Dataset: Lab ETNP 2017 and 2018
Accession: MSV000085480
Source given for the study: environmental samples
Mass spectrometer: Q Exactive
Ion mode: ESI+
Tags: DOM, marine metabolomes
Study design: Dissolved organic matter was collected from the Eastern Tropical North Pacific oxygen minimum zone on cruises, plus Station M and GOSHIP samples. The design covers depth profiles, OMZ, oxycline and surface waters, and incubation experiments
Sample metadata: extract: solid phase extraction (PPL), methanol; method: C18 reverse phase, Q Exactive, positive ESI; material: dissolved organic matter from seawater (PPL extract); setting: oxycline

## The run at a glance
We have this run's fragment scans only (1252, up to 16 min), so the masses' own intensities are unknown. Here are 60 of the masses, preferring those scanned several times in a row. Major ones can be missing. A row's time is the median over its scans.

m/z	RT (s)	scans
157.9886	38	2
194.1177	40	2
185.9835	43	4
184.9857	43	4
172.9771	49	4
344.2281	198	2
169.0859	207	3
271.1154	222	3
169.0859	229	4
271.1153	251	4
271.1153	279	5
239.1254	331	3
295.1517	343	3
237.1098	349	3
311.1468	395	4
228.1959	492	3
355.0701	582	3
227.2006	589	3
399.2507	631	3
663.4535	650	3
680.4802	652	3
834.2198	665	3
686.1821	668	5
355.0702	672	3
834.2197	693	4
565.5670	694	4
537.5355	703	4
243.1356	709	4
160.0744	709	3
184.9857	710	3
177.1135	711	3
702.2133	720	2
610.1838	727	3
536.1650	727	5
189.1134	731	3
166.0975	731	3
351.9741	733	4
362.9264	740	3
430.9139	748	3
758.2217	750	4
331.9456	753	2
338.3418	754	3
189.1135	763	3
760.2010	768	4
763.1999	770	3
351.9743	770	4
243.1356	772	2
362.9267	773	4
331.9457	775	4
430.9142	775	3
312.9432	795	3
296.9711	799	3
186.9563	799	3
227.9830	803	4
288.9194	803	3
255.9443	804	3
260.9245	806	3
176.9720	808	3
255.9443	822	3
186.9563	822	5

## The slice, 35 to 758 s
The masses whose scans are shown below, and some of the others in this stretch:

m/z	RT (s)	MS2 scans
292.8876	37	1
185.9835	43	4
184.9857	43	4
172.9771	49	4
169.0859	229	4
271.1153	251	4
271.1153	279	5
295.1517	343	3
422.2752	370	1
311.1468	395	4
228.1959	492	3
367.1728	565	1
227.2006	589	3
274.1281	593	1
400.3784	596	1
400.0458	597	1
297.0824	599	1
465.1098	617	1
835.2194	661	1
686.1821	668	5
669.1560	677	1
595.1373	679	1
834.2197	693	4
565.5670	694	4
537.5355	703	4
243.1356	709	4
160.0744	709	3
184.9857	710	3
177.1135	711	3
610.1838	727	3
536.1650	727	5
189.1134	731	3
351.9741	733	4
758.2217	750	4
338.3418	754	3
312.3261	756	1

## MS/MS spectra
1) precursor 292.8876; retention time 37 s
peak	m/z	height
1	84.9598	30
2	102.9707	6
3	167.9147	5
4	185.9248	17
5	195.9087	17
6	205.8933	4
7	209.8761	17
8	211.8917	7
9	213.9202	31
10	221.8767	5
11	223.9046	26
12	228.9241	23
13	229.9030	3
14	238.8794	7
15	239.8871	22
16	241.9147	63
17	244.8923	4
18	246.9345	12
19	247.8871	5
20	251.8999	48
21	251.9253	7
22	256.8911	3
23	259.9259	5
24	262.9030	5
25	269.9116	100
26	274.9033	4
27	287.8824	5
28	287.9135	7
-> Likely inorganic or metal-containing ion.

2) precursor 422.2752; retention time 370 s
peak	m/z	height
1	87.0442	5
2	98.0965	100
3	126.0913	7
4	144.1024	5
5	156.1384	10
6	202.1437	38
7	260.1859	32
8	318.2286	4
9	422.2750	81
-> Formula candidates: C20H40NO8+, score 0.90. If C20H40NO8+: assigned product ions: 318.2286 C16H32NO5+, 260.1859 C13H26NO4+, 202.1437 C10H20NO3+, 156.1384 C9H18NO+, 87.0442 C4H7O2+.

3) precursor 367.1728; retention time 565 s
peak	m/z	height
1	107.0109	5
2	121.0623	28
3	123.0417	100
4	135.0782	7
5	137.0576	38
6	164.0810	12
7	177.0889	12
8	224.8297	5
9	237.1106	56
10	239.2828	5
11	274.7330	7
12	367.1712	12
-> Ion formula probably C17H28NaO7+.
Assigned peaks:
367.1712 precursor
237.1106 C11H18NaO4+
177.0889 C9H14NaO2+
137.0576 C6H10NaO2+
135.0782 C7H12NaO+
123.0417 C5H8NaO2+
121.0623 C6H10NaO+
107.0109 C4H4NaO2+

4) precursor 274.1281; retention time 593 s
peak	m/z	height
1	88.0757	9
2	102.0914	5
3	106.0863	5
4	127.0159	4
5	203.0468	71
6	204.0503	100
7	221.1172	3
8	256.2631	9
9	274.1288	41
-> Ion formula probably C12H20NO6+. The call may need more than this one scan.
Assigned peaks:
274.1288 precursor
204.0503 C7H10NO6+ loss of C5H10

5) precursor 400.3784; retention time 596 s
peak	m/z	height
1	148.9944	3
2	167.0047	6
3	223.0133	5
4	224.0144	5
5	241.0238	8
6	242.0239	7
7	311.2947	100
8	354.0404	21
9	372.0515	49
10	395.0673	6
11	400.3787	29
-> C24H50NO3+; most likely C24H50NO3 as [M]+. No structure assigned.
Assigned peaks:
400.3787 precursor
311.2947 C20H39O2+ loss of C4H11NO
Possible structures for C24H50NO3 [M]+ (probability):
0.44 2-hydroxyethyl-dimethyl-(2-octadecanoyloxyethyl)azanium, CCCCCCCCCCCCCCCCCC(=O)OCC[N+](C)(C)CCO
0.56 none of these

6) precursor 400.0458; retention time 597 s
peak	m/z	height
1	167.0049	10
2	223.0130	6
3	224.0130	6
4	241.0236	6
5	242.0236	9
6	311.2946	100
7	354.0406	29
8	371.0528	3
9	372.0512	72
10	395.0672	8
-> Mass differences fit CO to 372.0512, CH2O2 to 354.0406.

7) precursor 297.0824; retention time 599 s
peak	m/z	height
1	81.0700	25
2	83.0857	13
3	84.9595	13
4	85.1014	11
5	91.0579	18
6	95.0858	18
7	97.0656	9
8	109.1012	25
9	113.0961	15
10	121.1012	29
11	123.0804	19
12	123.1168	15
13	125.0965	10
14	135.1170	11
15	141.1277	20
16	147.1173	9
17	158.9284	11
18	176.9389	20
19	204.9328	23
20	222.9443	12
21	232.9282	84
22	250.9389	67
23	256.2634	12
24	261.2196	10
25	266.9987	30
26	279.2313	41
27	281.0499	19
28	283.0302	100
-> No annotation.

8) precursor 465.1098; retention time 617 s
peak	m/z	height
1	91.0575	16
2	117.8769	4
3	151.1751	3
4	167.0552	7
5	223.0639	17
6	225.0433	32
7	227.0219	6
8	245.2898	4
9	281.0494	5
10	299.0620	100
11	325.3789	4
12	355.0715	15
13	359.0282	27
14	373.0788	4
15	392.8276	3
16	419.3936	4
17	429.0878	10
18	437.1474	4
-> Likely siloxane background ion.

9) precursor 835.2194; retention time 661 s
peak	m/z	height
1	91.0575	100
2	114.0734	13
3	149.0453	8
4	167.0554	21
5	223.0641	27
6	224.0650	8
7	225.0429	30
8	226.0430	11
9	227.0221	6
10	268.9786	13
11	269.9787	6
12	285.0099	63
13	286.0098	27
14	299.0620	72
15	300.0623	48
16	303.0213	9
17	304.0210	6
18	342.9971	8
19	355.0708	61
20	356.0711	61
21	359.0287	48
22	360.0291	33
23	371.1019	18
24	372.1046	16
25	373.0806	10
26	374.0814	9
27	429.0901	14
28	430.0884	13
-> Likely siloxane background ion.

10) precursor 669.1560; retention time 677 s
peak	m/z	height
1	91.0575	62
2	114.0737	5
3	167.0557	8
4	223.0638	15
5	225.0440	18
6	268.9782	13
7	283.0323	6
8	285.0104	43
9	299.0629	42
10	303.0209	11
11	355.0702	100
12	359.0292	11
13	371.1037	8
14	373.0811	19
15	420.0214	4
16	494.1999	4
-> Likely siloxane background ion.

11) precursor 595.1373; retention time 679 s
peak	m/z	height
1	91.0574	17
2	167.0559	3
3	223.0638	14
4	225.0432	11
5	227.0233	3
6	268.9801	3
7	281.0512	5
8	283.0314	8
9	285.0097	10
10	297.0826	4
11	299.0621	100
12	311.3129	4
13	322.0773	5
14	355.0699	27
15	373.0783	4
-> Likely siloxane background ion.

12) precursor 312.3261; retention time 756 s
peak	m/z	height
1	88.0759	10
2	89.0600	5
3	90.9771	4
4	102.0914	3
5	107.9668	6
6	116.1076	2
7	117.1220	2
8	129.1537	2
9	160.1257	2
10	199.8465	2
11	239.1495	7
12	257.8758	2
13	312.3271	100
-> C20H42NO+; most likely C20H41NO as [M+H]+. No structure assigned.

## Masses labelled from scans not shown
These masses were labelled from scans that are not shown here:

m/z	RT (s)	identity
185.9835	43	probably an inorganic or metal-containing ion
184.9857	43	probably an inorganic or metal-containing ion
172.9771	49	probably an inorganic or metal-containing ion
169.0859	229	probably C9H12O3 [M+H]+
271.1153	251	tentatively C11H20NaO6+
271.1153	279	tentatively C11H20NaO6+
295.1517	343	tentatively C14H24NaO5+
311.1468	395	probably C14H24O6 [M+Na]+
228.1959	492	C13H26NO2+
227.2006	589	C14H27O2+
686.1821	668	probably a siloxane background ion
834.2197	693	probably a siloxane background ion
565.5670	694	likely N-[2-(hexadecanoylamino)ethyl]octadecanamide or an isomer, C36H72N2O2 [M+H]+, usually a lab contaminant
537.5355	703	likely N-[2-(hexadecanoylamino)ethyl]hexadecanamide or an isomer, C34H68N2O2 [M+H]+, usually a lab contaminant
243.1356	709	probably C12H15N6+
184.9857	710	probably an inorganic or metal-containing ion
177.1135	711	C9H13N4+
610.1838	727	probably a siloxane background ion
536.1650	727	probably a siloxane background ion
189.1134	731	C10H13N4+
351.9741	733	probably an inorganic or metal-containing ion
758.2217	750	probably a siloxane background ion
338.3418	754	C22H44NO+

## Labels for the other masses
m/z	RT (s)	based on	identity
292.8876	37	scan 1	probably an inorganic or metal-containing ion
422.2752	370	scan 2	unlabelled
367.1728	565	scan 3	tentatively C17H28NaO7+
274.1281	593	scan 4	tentatively C12H20NO6+
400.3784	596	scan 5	probably C24H50NO3 [M]+
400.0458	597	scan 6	unlabelled
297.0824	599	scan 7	unlabelled
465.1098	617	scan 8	probably a siloxane background ion
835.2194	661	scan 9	probably a siloxane background ion
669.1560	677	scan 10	probably a siloxane background ion
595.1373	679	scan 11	probably a siloxane background ion
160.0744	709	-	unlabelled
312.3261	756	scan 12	probably C20H41NO [M+H]+